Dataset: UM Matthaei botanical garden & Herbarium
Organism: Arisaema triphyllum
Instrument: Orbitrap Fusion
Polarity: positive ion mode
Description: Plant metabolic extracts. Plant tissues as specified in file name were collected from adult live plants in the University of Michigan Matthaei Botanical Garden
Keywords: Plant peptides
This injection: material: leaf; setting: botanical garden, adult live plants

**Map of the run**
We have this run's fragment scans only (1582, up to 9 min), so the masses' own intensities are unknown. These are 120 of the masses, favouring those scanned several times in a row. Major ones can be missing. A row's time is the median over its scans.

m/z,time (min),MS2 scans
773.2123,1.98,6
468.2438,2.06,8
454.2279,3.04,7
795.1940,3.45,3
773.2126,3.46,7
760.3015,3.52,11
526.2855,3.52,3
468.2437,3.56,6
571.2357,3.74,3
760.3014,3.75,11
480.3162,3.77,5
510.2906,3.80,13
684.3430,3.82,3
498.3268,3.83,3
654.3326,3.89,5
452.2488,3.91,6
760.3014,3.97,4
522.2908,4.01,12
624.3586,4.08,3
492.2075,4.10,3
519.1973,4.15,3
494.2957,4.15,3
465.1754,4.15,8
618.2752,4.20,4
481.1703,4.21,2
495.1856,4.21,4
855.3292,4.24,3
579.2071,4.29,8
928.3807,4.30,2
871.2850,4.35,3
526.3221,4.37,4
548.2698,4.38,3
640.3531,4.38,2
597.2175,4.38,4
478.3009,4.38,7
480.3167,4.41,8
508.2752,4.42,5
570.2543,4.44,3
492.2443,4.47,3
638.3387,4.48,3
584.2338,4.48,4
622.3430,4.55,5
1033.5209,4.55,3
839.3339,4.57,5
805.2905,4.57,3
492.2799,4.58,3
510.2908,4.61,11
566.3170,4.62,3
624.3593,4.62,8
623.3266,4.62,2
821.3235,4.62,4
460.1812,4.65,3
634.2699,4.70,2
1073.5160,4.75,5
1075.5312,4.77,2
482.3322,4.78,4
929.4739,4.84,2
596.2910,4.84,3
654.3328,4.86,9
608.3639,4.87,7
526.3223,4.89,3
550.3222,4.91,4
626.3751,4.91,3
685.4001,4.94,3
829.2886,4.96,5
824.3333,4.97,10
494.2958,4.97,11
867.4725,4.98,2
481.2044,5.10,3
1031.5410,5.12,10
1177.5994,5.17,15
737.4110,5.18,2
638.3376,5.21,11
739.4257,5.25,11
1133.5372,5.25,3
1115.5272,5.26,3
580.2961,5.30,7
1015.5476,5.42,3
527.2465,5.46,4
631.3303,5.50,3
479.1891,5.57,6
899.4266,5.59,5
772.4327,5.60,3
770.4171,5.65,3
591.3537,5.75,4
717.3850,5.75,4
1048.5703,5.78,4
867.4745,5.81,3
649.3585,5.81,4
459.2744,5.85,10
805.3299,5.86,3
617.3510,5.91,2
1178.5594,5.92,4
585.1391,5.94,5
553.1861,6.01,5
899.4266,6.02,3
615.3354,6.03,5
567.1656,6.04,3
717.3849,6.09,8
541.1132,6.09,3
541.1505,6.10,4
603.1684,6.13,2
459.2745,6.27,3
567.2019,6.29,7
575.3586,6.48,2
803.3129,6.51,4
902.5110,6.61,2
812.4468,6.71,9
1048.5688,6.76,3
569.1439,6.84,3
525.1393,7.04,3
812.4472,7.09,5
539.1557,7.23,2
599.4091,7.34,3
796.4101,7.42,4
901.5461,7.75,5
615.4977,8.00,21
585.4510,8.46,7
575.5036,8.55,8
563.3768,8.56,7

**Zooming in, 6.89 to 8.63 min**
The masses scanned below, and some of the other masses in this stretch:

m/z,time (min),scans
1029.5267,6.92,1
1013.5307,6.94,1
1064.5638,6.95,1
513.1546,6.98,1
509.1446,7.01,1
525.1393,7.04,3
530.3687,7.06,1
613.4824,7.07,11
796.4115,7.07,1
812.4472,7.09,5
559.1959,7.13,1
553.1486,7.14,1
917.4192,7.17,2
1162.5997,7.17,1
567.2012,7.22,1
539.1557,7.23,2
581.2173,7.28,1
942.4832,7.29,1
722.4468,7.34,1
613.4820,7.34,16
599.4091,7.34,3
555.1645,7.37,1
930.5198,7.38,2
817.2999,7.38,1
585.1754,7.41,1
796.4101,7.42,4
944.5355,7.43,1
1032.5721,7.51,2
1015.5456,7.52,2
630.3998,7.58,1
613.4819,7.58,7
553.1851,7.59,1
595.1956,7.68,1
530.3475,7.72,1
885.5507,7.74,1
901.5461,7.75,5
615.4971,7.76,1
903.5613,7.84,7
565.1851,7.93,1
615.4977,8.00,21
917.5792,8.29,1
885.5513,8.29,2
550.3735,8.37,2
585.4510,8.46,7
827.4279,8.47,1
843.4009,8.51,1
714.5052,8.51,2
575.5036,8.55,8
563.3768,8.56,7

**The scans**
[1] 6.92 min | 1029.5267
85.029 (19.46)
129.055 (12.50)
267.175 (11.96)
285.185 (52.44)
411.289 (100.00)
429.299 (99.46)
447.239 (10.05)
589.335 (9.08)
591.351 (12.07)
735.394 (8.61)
The ion is C51H81O21+. Likely class: Steroids and steroid derivatives.
Annotated peaks:
85.029 C4H5O2+
129.055 C6H9O3+
267.175 C19H23O+
285.185 C19H25O2+
411.289 C27H39O3+
429.299 C27H41O4+
447.239 C25H35O7+
589.335 C33H49O9+
591.351 C33H51O9+
735.394 C39H59O13+

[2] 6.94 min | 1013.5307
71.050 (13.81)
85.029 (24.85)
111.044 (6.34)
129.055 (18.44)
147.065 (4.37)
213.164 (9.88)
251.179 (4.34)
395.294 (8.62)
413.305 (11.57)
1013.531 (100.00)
[M+H-H2O]+ of C51H82O21; a weak lead is CC1CCC2(OC1)OC1CC3C4CC=C5CC(OC6OC(CO)C(O)C(O)C6OC6OC(C)C(OC7OC(C)C(OC8OC(C)C(O)C(O)C8O)C(O)C7O)C(O)C6O)CCC5(C)C4CCC3(C)C1(O)C2C or something close to it. Likely class: Steroids and steroid derivatives.
Annotated peaks:
71.050 C4H7O+
85.029 C4H5O2+
111.044 C6H7O2+
129.055 C6H9O3+
147.065 C6H11O4+
213.164 C16H21+
251.179 C19H23+
395.294 C27H39O2+
413.305 C27H41O3+
1013.531 C51H81O20+ precursor

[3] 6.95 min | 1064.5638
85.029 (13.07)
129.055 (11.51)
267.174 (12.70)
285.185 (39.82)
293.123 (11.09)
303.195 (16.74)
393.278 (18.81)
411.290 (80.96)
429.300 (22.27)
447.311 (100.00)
Likely formula C51H82O22 ([M+NH4]+, ion C51H86NO22+).
Annotated peaks:
85.029 C4H5O2+
129.055 C6H9O3+
267.174 C19H23O+
285.185 C19H25O2+
293.123 C12H21O8+
303.195 C19H27O3+
393.278 C27H37O2+
411.290 C27H39O3+
429.300 C27H41O4+
447.311 C27H43O5+

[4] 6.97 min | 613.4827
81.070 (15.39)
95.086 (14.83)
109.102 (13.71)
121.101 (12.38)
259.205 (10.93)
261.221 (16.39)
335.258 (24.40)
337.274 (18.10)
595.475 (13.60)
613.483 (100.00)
The ion is C39H65O5+. Likely class: Glycerolipids.
Annotated peaks:
81.070 C6H9+
95.086 C7H11+
109.102 C8H13+
121.101 C9H13+
259.205 C18H27O+
261.221 C18H29O+
335.258 C21H35O3+
337.274 C21H37O3+
613.483 C39H65O5+ precursor

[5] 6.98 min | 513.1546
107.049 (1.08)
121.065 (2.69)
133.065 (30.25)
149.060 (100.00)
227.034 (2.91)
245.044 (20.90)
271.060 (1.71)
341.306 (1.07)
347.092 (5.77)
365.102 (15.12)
Tentative formulas, best first: C30H25O8+ 0.61. Under C30H25O8+: assigned product ions: 365.102 C21H17O6+, 347.092 C21H15O5+, 245.044 C13H9O5+, 149.060 C9H9O2+, 133.065 C9H9O+. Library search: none.

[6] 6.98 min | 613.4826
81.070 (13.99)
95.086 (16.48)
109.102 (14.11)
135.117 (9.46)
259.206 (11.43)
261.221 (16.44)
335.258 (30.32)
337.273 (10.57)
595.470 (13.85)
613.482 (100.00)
The ion is C39H65O5+. Likely class: Glycerolipids.
Annotated peaks:
81.070 C6H9+
95.086 C7H11+
109.102 C8H13+
135.117 C10H15+
259.206 C18H27O+
261.221 C18H29O+
335.258 C21H35O3+
337.273 C21H37O3+
595.470 C39H63O4+
613.482 C39H65O5+ precursor

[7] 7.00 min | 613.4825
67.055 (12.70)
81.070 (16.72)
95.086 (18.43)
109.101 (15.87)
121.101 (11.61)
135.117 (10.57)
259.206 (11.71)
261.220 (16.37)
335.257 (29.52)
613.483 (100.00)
The ion is C39H65O5+. Likely class: Glycerolipids.
Annotated peaks:
67.055 C5H7+
81.070 C6H9+
95.086 C7H11+
109.101 C8H13+
121.101 C9H13+
135.117 C10H15+
259.206 C18H27O+
261.220 C18H29O+
335.257 C21H35O3+
613.483 C39H65O5+ precursor

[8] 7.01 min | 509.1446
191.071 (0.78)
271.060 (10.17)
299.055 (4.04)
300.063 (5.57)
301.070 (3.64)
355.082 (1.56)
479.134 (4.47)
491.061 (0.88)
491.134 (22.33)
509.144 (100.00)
Likely formula C27H24O10 ([M+H]+, ion C27H25O10+).
Annotated peaks:
271.060 C15H11O5+
299.055 C16H11O6+
300.063 C16H12O6+•
301.070 C16H13O6+
355.082 C19H15O7+
479.134 C26H23O9+
491.134 C27H23O9+
509.144 C27H25O10+ precursor

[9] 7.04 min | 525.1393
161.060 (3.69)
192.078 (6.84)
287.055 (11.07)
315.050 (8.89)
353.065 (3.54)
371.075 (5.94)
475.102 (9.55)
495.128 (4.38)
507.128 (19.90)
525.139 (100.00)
Likely formula C27H24O11 ([M+H]+, ion C27H25O11+).
Chance of each structure for C27H24O11 [M+H]+:
0.16 Palstatin, COc1cc(C2Oc3cc(-c4cc(=O)c5c(O)cc(O)cc5o4)cc(OC)c3OC2CO)cc(OC)c1O
0.84 something else
Annotated peaks:
161.060 C10H9O2+
192.078 C11H12O3+•
287.055 C15H11O6+
315.050 C16H11O7+
353.065 C19H13O7+
371.075 C19H15O8+
475.102 C26H19O9+
495.128 C26H23O10+
507.128 C27H23O10+
525.139 C27H25O11+ precursor

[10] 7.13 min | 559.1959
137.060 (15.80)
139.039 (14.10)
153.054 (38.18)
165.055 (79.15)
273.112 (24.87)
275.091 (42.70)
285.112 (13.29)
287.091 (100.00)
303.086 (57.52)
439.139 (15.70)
Ion formula probably C32H31O9+. Likely class: Isoflavonoids.
Chance of each structure for C32H30O9 [M+H]+:
0.16 COc1cc(O)c(C2COc3cc(O)ccc3C2)cc1C1c2ccc(O)cc2OCC1c1ccc(OC)c(O)c1O
0.04 COc1ccc(C2COc3cc(O)ccc3C2c2c(OC)cc(O)cc2C2COc3cc(O)ccc3C2)c(O)c1O
0.80 something else
Annotated peaks:
137.060 C8H9O2+
139.039 C7H7O3+
153.054 C8H9O3+
165.055 C9H9O3+
273.112 C16H17O4+
275.091 C15H15O5+
285.112 C17H17O4+
287.091 C16H15O5+
303.086 C16H15O6+
439.139 C24H23O8+

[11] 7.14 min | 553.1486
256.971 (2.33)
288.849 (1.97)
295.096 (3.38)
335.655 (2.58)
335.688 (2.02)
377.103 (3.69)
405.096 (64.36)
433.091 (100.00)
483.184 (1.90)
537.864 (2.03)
Ion formula probably C32H25O9+.
Annotated peaks:
405.096 C23H17O7+
433.091 C24H17O8+

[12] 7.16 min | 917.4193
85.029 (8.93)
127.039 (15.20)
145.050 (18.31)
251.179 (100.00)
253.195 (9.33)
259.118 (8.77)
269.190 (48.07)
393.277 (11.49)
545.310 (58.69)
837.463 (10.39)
Losses from the precursor: SO3 to 837.463. Low-mass fragments fit 145.050 C6H9O4+, 127.039 C6H7O3+, 85.029 C4H5O2+. No confident formula. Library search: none.

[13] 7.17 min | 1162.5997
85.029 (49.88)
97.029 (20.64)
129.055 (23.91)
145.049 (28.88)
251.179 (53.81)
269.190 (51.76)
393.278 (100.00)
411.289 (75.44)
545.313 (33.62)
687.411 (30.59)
The ion is C56H92NO24+. Likely class: Steroids and steroid derivatives.
Annotated peaks:
85.029 C4H5O2+
97.029 C5H5O2+
129.055 C6H9O3+
145.049 C6H9O4+
251.179 C19H23+
269.190 C19H25O+
393.278 C27H37O2+
411.289 C27H39O3+
687.411 C39H59O10+

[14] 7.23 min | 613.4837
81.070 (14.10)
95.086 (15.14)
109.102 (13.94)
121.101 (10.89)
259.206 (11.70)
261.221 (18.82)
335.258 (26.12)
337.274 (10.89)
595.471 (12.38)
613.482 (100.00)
The ion is C39H65O5+. Likely class: Glycerolipids.
Annotated peaks:
81.070 C6H9+
95.086 C7H11+
109.102 C8H13+
121.101 C9H13+
259.206 C18H27O+
261.221 C18H29O+
335.258 C21H35O3+
337.274 C21H37O3+
595.471 C39H63O4+
613.482 C39H65O5+ precursor

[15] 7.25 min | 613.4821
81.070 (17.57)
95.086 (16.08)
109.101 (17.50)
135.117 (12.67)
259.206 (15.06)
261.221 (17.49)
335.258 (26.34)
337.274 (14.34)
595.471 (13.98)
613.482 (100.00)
The ion is C39H65O5+. Likely class: Glycerolipids.
Annotated peaks:
81.070 C6H9+
95.086 C7H11+
109.101 C8H13+
135.117 C10H15+
259.206 C18H27O+
261.221 C18H29O+
335.258 C21H35O3+
337.274 C21H37O3+
595.471 C39H63O4+
613.482 C39H65O5+ precursor

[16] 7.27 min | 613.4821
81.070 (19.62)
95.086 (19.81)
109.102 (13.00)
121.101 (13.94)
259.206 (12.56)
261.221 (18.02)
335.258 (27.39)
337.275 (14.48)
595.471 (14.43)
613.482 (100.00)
The ion is C39H65O5+.
Annotated peaks:
81.070 C6H9+
95.086 C7H11+
109.102 C8H13+
121.101 C9H13+
259.206 C18H27O+
261.221 C18H29O+
335.258 C21H35O3+
337.275 C21H37O3+
595.471 C39H63O4+
613.482 C39H65O5+ precursor

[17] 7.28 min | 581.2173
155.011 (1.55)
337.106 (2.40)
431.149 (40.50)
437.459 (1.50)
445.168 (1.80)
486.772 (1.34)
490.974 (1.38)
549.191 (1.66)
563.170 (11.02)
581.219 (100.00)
Ion formula probably C35H33O8+. A better scan would help confirm this.
Annotated peaks:
337.106 C20H17O5+
431.149 C26H23O6+
549.191 C34H29O7+
581.219 C35H33O8+ precursor

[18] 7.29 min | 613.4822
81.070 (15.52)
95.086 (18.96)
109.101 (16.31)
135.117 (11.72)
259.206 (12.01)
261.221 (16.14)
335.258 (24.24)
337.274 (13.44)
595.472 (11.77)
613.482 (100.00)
The ion is C39H65O5+. Likely class: Glycerolipids.
Annotated peaks:
81.070 C6H9+
95.086 C7H11+
109.101 C8H13+
135.117 C10H15+
259.206 C18H27O+
261.221 C18H29O+
335.258 C21H35O3+
337.274 C21H37O3+
595.472 C39H63O4+
613.482 C39H65O5+ precursor

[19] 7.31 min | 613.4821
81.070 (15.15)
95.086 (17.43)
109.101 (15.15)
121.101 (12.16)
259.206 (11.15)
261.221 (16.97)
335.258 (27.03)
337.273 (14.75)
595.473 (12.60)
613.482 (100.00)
The ion is C39H65O5+. Likely class: Glycerolipids.
Annotated peaks:
81.070 C6H9+
95.086 C7H11+
109.101 C8H13+
121.101 C9H13+
259.206 C18H27O+
261.221 C18H29O+
335.258 C21H35O3+
337.273 C21H37O3+
595.473 C39H63O4+
613.482 C39H65O5+ precursor

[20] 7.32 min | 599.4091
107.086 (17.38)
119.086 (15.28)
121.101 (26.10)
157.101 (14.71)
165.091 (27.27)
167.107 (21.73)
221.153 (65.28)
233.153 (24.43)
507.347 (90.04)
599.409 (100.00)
The ion is C40H55O4+. Likely class: Prenol lipids.
Annotated peaks:
107.086 C8H11+
119.086 C9H11+
121.101 C9H13+
157.101 C12H13+
165.091 C10H13O2+
167.107 C10H15O2+
221.153 C14H21O2+
233.153 C15H21O2+
507.347 C33H47O4+
599.409 C40H55O4+ precursor

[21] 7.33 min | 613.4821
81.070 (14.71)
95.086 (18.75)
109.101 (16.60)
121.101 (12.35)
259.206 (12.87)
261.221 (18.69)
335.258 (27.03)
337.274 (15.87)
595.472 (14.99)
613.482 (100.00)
The ion is C39H65O5+. Likely class: Glycerolipids.
Annotated peaks:
81.070 C6H9+
95.086 C7H11+
109.101 C8H13+
121.101 C9H13+
259.206 C18H27O+
261.221 C18H29O+
335.258 C21H35O3+
337.274 C21H37O3+
595.472 C39H63O4+
613.482 C39H65O5+ precursor

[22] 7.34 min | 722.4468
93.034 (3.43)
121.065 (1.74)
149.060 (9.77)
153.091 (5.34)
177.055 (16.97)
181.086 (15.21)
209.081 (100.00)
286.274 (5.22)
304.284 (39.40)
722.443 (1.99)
Tentative formulas, best first: C39H64NO11+ 0.75. Under C39H64NO11+: assigned ions: 304.284 C17H38NO3+, 286.274 C17H36NO2+, 209.081 C11H13O4+, 181.086 C10H13O3+, 177.055 C10H9O3+, 153.091 C9H13O2+, 149.060 C9H9O2+. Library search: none.

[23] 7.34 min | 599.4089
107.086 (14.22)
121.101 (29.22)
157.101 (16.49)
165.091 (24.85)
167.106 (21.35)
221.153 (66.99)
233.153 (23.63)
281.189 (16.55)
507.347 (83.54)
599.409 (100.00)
The ion is C40H55O4+. Likely class: Prenol lipids.
Annotated peaks:
107.086 C8H11+
121.101 C9H13+
157.101 C12H13+
165.091 C10H13O2+
167.106 C10H15O2+
221.153 C14H21O2+
233.153 C15H21O2+
281.189 C20H25O+
507.347 C33H47O4+
599.409 C40H55O4+ precursor

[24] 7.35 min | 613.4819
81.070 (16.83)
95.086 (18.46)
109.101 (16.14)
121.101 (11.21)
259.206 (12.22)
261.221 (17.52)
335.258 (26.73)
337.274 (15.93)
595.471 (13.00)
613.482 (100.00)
The ion is C39H65O5+.
Annotated peaks:
81.070 C6H9+
95.086 C7H11+
109.101 C8H13+
121.101 C9H13+
259.206 C18H27O+
261.221 C18H29O+
335.258 C21H35O3+
337.274 C21H37O3+
595.471 C39H63O4+
613.482 C39H65O5+ precursor

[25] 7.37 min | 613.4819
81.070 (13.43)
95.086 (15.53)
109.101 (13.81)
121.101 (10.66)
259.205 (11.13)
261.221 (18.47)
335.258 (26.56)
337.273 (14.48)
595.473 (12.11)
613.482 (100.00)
The ion is C39H65O5+. Likely class: Glycerolipids.
Annotated peaks:
81.070 C6H9+
95.086 C7H11+
109.101 C8H13+
121.101 C9H13+
259.205 C18H27O+
261.221 C18H29O+
335.258 C21H35O3+
337.273 C21H37O3+
595.473 C39H63O4+
613.482 C39H65O5+ precursor

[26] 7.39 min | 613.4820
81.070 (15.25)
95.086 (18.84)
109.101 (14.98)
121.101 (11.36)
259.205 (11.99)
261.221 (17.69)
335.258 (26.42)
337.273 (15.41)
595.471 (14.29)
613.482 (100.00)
The ion is C39H65O5+.
Annotated peaks:
81.070 C6H9+
95.086 C7H11+
109.101 C8H13+
121.101 C9H13+
259.205 C18H27O+
261.221 C18H29O+
335.258 C21H35O3+
337.273 C21H37O3+
595.471 C39H63O4+
613.482 C39H65O5+ precursor

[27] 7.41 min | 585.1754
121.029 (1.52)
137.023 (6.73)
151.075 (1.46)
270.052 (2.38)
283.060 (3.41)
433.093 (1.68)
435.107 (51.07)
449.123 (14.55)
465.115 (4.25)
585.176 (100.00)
Tentative formulas, best first: C33H29O10+ 0.77. If right, neutral C33H28O10, [M+H]+. Under C33H29O10+: fragments: 449.123 C25H21O8+, 435.107 C24H19O8+, 283.060 C16H11O5+, 137.023 C7H5O3+. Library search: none.

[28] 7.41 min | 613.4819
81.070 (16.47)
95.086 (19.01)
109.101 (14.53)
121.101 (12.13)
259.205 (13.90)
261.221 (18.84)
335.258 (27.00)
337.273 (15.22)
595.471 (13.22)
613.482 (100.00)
The ion is C39H65O5+. Likely class: Glycerolipids.
Annotated peaks:
81.070 C6H9+
95.086 C7H11+
109.101 C8H13+
121.101 C9H13+
259.205 C18H27O+
261.221 C18H29O+
335.258 C21H35O3+
337.273 C21H37O3+
595.471 C39H63O4+
613.482 C39H65O5+ precursor

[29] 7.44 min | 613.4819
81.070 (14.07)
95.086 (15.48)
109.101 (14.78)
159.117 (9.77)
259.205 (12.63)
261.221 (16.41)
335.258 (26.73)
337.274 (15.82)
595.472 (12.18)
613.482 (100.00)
The ion is C39H65O5+.
Annotated peaks:
81.070 C6H9+
95.086 C7H11+
109.101 C8H13+
159.117 C12H15+
259.205 C18H27O+
261.221 C18H29O+
335.258 C21H35O3+
337.274 C21H37O3+
595.472 C39H63O4+
613.482 C39H65O5+ precursor

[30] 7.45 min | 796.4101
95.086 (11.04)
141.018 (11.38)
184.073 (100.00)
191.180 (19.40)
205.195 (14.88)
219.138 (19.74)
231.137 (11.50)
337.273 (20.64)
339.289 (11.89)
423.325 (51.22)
Low-mass fragments fit 141.018 C6H5O4+, 95.086 C7H11+. No confident formula. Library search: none.

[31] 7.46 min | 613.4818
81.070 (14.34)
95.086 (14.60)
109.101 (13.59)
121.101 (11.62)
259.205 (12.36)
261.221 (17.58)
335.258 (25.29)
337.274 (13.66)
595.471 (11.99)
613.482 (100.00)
The ion is C39H65O5+. Likely class: Glycerolipids.
Annotated peaks:
81.070 C6H9+
95.086 C7H11+
109.101 C8H13+
121.101 C9H13+
259.205 C18H27O+
261.221 C18H29O+
335.258 C21H35O3+
337.274 C21H37O3+
595.471 C39H63O4+
613.482 C39H65O5+ precursor

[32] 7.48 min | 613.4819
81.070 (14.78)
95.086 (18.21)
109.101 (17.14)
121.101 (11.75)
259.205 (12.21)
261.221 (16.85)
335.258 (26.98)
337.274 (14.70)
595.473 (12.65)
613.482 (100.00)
The ion is C39H65O5+. Likely class: Glycerolipids.
Annotated peaks:
81.070 C6H9+
95.086 C7H11+
109.101 C8H13+
121.101 C9H13+
259.205 C18H27O+
261.221 C18H29O+
335.258 C21H35O3+
337.274 C21H37O3+
595.473 C39H63O4+
613.482 C39H65O5+ precursor

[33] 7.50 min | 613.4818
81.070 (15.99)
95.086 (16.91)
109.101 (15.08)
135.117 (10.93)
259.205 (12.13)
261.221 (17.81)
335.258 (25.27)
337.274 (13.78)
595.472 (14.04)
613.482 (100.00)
The ion is C39H65O5+. Likely class: Glycerolipids.
Annotated peaks:
81.070 C6H9+
95.086 C7H11+
109.101 C8H13+
135.117 C10H15+
259.205 C18H27O+
261.221 C18H29O+
335.258 C21H35O3+
337.274 C21H37O3+
595.472 C39H63O4+
613.482 C39H65O5+ precursor

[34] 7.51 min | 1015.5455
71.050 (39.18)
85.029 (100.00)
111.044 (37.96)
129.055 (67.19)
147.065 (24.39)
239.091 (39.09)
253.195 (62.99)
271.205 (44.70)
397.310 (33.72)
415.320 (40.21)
Likely formula C51H82O20 ([M+H]+, ion C51H83O20+). Likely class: Steroids and steroid derivatives.
Annotated peaks:
71.050 C4H7O+
85.029 C4H5O2+
111.044 C6H7O2+
129.055 C6H9O3+
147.065 C6H11O4+
239.091 C12H15O5+
253.195 C19H25+
271.205 C19H27O+
397.310 C27H41O2+
415.320 C27H43O3+

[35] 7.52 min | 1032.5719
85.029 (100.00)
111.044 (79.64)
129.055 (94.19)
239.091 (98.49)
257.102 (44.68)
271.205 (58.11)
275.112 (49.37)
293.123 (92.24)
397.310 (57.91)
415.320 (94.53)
Appears at about the same time as scan 34, and the two masses fit one molecule, C51H82O20, as [M+H]+ there and [M+NH4]+ here. [M+NH4]+ of C51H82O20; a weak lead is CC1CCC2(OC1)OC1CC3C4CC=C5CC(OC6OC(CO)C(OC7OC(C)C(O)C(O)C7O)C(O)C6OC6OC(C)C(OC7OC(C)C(O)C(O)C7O)C(O)C6O)CCC5(C)C4CCC3(C)C1C2C or something close to it. Likely class: Steroids and steroid derivatives.
Annotated peaks:
85.029 C4H5O2+
111.044 C6H7O2+
129.055 C6H9O3+
239.091 C12H15O5+
257.102 C12H17O6+
271.205 C19H27O+
275.112 C12H19O7+
293.123 C12H21O8+
397.310 C27H41O2+
415.320 C27H43O3+

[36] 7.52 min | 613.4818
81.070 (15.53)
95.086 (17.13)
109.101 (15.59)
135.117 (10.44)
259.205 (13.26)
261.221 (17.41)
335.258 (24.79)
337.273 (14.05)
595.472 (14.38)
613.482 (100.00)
The ion is C39H65O5+. Likely class: Glycerolipids.
Annotated peaks:
81.070 C6H9+
95.086 C7H11+
109.101 C8H13+
135.117 C10H15+
259.205 C18H27O+
261.221 C18H29O+
335.258 C21H35O3+
337.273 C21H37O3+
595.472 C39H63O4+
613.482 C39H65O5+ precursor

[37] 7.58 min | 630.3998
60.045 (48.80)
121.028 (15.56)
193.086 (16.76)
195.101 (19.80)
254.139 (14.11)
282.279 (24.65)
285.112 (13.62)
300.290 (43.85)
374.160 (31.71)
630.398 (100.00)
Ion formula probably C36H56NO8+.
Annotated peaks:
60.045 C2H6NO+
121.028 C7H5O2+
193.086 C11H13O3+
195.101 C11H15O3+
254.139 C13H20NO4+
282.279 C18H36NO+
285.112 C17H17O4+
300.290 C18H38NO2+
374.160 C20H24NO6+
630.398 C36H56NO8+ precursor

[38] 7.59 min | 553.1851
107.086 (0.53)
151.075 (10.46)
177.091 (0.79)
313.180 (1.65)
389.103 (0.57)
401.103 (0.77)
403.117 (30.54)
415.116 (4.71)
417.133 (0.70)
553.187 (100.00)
Tentative formulas, best first: C33H29O8+ 0.72. If right, neutral C33H28O8, [M+H]+. Under C33H29O8+: fragment formulas: 415.116 C25H19O6+, 403.117 C24H19O6+, 151.075 C9H11O2+. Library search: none.

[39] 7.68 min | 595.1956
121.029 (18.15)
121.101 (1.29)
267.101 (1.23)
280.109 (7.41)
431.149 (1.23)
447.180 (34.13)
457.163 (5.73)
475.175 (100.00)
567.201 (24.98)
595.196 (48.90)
Ion formula probably C35H31O9+. A better scan would help confirm this.
Annotated peaks:
121.029 C7H5O2+
447.180 C27H27O6+
457.163 C28H25O6+
475.175 C28H27O7+
567.201 C34H31O8+
595.196 C35H31O9+ precursor

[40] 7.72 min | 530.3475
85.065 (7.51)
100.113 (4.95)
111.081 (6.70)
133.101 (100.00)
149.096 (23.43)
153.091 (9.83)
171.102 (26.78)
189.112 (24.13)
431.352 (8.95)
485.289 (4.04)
Likely formula C31H44O6 ([M+NH4]+, ion C31H48NO6+).
Annotated peaks:
85.065 C5H9O+
111.081 C7H11O+
133.101 C10H13+
149.096 C10H13O+
153.091 C9H13O2+
171.102 C9H15O3+
189.112 C9H17O4+
431.352 C28H47O3+
485.289 C29H41O6+

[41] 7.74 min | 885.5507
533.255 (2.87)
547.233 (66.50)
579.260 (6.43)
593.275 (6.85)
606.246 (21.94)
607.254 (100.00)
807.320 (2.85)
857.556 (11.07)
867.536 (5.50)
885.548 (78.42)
[M+H]+ of C55H72N4O6; a weak lead is Pheophytin-b, C=Cc1c(C)c2cc3nc(c4c5[nH]c(cc6nc(cc1[nH]2)C(C=O)=C6CC)c(C)c5C(=O)C4C(=O)OC)C(CCC(=O)OCC=C(C)CCCC(C)CCCC(C)CCCC(C)C)C3C or something close to it.
Annotated peaks:
547.233 C33H31N4O4+
579.260 C34H35N4O5+
593.275 C35H37N4O5+
606.246 C35H34N4O6+•
607.254 C35H35N4O6+
857.556 C54H73N4O5+
885.548 C55H73N4O6+ precursor

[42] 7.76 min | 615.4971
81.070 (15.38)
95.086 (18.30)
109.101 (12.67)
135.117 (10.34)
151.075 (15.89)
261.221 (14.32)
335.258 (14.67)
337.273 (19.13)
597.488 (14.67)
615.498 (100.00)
Likely formula C39H66O5 ([M+H]+, ion C39H67O5+).
Annotated peaks:
81.070 C6H9+
95.086 C7H11+
109.101 C8H13+
135.117 C10H15+
151.075 C9H11O2+
261.221 C18H29O+
335.258 C21H35O3+
337.273 C21H37O3+
597.488 C39H65O4+
615.498 C39H67O5+ precursor

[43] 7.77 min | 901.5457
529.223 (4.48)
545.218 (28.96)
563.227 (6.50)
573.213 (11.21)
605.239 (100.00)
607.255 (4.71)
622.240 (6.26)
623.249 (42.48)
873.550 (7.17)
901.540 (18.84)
Ion formula probably C55H73N4O7+.
Chance of each structure for C55H72N4O7 [M+H]+:
0.43 C=Cc1c(C)c2cc3nc(c4c5[nH]c(cc6nc(cc1[nH]2)C(C=O)=C6CC)c(C)c5C(=O)C4(O)C(=O)OC)C(CCC(=O)OCC=C(C)CCCC(C)CCCC(C)CCCC(C)C)C3C
0.57 something else
Annotated peaks:
545.218 C33H29N4O4+
563.227 C33H31N4O5+
573.213 C34H29N4O5+
605.239 C35H33N4O6+
607.255 C35H35N4O6+
623.249 C35H35N4O7+
873.550 C54H73N4O6+
901.540 C55H73N4O7+ precursor

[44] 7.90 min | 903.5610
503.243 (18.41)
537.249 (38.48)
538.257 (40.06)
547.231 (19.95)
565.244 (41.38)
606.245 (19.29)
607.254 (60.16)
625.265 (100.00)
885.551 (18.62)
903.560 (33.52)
[M+H]+ of C55H74N4O7; a weak lead is C=Cc1c(C)c2cc3nc(c4c5nc(cc6[nH]c(cc1[nH]2)c(C)c6CC)C(C)=C5C(=O)OC4(O)C(=O)OC)C(CCC(=O)OCC=C(C)CCCC(C)CCCC(C)CCCC(C)C)C3C or something close to it. Likely class: Tetrapyrroles and derivatives.
Annotated peaks:
537.249 C32H33N4O4+
547.231 C30H33N3O7+•
565.244 C33H33N4O5+
606.245 C35H34N4O6+•
607.254 C35H35N4O6+
625.265 C35H37N4O7+
885.551 C55H73N4O6+
903.560 C55H75N4O7+ precursor

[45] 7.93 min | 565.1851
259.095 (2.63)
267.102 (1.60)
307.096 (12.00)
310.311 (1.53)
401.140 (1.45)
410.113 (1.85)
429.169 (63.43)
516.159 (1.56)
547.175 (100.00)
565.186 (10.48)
Ion formula probably C34H29O8+.
Chance of each structure for C34H28O8 [M+H]+:
0.20 O=C1CC2C3=C(OC(c4ccccc4)CC3=O)C3C(C4C=C5OC(c6ccccc6)CC(=O)C53C3CC(=O)OC43)C2O1
0.05 O=C1CC2C(=C(O)C=Cc3ccccc3)C(=O)C3C(C4C=C5OC(c6ccccc6)CC(=O)C53C3CC(=O)OC43)C2O1
0.75 something else
Annotated peaks:
307.096 C19H15O4+
429.169 C27H25O5+
547.175 C34H27O7+
565.186 C34H29O8+ precursor

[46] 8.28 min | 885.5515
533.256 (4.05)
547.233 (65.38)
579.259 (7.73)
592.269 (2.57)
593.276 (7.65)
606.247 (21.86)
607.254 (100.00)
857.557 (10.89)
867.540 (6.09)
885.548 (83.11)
[M+H]+ of C55H72N4O6; a weak lead is Pheophytin-b, C=Cc1c(C)c2cc3nc(c4c5[nH]c(cc6nc(cc1[nH]2)C(C=O)=C6CC)c(C)c5C(=O)C4C(=O)OC)C(CCC(=O)OCC=C(C)CCCC(C)CCCC(C)CCCC(C)C)C3C or something close to it. Likely class: Tetrapyrroles and derivatives.
Annotated peaks:
547.233 C33H31N4O4+
579.259 C34H35N4O5+
593.276 C35H37N4O5+
606.247 C35H34N4O6+•
607.254 C35H35N4O6+
857.557 C54H73N4O5+
867.540 C55H71N4O5+
885.548 C55H73N4O6+ precursor

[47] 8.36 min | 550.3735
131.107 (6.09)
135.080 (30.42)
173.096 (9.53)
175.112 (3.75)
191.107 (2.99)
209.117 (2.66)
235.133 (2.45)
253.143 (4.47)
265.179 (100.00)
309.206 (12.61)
The ion is C31H52NO7+. Likely class: Benzene and substituted derivatives.
Annotated peaks:
131.107 C7H15O2+
135.080 C9H11O+
173.096 C12H13O+
253.143 C14H21O4+
265.179 C16H25O3+
309.206 C18H29O4+

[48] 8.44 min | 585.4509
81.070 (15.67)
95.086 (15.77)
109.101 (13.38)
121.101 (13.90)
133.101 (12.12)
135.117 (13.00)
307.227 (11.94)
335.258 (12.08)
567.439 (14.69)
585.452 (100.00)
The ion is C37H61O5+.
Annotated peaks:
81.070 C6H9+
95.086 C7H11+
109.101 C8H13+
121.101 C9H13+
133.101 C10H13+
135.117 C10H15+
307.227 C19H31O3+
335.258 C21H35O3+
567.439 C37H59O4+
585.452 C37H61O5+ precursor

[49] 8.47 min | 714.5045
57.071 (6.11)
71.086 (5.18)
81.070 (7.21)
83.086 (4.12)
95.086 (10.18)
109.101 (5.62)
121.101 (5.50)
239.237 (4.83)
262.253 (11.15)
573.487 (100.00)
Lipid: PE 34:3 (C39H72NO8P, [M+H]+).
Annotated peaks:
57.071 C4H9+
71.086 C5H11+
81.070 C6H9+
83.086 C6H11+
95.086 C7H11+
109.101 C8H13+
121.101 C9H13+
239.237 C16H31O+
262.253 C18H32N+
573.487 C37H65O4+

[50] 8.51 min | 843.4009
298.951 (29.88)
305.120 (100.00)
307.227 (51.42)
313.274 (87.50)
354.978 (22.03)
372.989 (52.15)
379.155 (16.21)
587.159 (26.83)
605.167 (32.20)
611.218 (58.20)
No confident formula. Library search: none.

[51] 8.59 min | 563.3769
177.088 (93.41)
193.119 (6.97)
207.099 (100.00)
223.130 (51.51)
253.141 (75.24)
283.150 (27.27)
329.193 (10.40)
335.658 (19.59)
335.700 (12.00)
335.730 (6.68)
Tentative formulas, best first: C27H56NaO10+ 0.12. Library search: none.

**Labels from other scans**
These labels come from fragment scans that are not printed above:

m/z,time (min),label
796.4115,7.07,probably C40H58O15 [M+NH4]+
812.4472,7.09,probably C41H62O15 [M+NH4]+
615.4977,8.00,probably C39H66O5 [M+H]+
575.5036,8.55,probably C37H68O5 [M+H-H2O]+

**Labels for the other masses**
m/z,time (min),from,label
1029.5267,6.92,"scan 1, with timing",probably [M+H-H2O]+ of the molecule that gives 1064.5638 (C51H82O22)
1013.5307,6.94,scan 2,"tentatively CC1CCC2(OC1)OC1CC3C4CC=C5CC(OC6OC(CO)C(O)C(O)C6OC6OC(C)C(OC7OC(C)C(OC8OC(C)C(O)C(O)C8O)C(O)C7O)C(O)C6O)CCC5(C)C4CCC3(C)C1(O)C2C or an isomer, C51H82O21 [M+H-H2O]+"
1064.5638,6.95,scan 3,probably C51H82O22 [M+NH4]+
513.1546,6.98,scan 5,unknown
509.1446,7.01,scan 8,probably C27H24O10 [M+H]+
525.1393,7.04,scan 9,probably C27H24O11 [M+H]+
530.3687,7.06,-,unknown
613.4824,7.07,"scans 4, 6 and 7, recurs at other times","C39H65O5+ (perhaps background, or a peak's tail)"
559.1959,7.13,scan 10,tentatively C32H31O9+
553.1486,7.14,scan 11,tentatively C32H25O9+
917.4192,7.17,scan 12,unknown
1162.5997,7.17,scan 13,C56H92NO24+
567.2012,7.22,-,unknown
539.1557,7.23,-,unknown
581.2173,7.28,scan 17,tentatively C35H33O8+
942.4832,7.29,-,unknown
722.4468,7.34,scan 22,unknown
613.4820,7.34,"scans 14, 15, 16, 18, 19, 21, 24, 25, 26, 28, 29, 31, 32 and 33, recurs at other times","C39H65O5+ (perhaps background, or a peak's tail)"
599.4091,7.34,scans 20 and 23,C40H55O4+
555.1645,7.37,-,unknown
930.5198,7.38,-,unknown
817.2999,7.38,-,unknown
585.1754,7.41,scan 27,unknown
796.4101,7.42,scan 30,unknown
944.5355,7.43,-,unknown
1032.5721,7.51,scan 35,"tentatively CC1CCC2(OC1)OC1CC3C4CC=C5CC(OC6OC(CO)C(OC7OC(C)C(O)C(O)C7O)C(O)C6OC6OC(C)C(OC7OC(C)C(O)C(O)C7O)C(O)C6O)CCC5(C)C4CCC3(C)C1C2C or an isomer, C51H82O20 [M+NH4]+"
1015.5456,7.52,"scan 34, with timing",probably [M+H]+ of the molecule that gives 1032.5721 (C51H82O20)
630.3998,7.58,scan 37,tentatively C36H56NO8+
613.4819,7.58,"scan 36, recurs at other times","C39H65O5+ (perhaps background, or a peak's tail)"
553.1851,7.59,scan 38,unknown
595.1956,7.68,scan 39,tentatively C35H31O9+
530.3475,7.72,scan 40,probably C31H44O6 [M+NH4]+
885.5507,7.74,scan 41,"tentatively Pheophytin-b or an isomer, C55H72N4O6 [M+H]+"
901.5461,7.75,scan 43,tentatively C55H73N4O7+
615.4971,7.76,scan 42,probably C39H66O5 [M+H]+
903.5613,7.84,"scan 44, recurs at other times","tentatively C=Cc1c(C)c2cc3nc(c4c5nc(cc6[nH]c(cc1[nH]2)c(C)c6CC)C(C)=C5C(=O)OC4(O)C(=O)OC)C(CCC(=O)OCC=C(C)CCCC(C)CCCC(C)CCCC(C)C)C3C or an isomer, C55H74N4O7 [M+H]+ (perhaps background, or a peak's tail)"
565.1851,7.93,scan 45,tentatively C34H29O8+
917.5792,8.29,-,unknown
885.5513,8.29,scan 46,"tentatively Pheophytin-b or an isomer, C55H72N4O6 [M+H]+"
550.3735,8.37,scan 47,C31H52NO7+
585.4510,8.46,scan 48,C37H61O5+
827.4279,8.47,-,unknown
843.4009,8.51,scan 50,unknown
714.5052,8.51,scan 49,"PE 34:3, C39H72NO8P [M+H]+"
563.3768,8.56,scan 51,unknown

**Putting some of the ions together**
- At 6.95 min, 2 masses probably come from one molecule, C51H82O22: 1064.5638 [M+NH4]+ and 1029.5267 [M+H-H2O]+.
- At 7.51 min, 2 masses probably come from one molecule, tentatively CC1CCC2(OC1)OC1CC3C4CC=C5CC(OC6OC(CO)C(OC7OC(C)C(O)C(O)C7O)C(O)C6OC6OC(C)C(OC7OC(C)C(O)C(O)C7O)C(O)C6O)CCC5(C)C4CCC3(C)C1C2C or an isomer (C51H82O20): 1032.5721 [M+NH4]+ and 1015.5456 [M+H]+.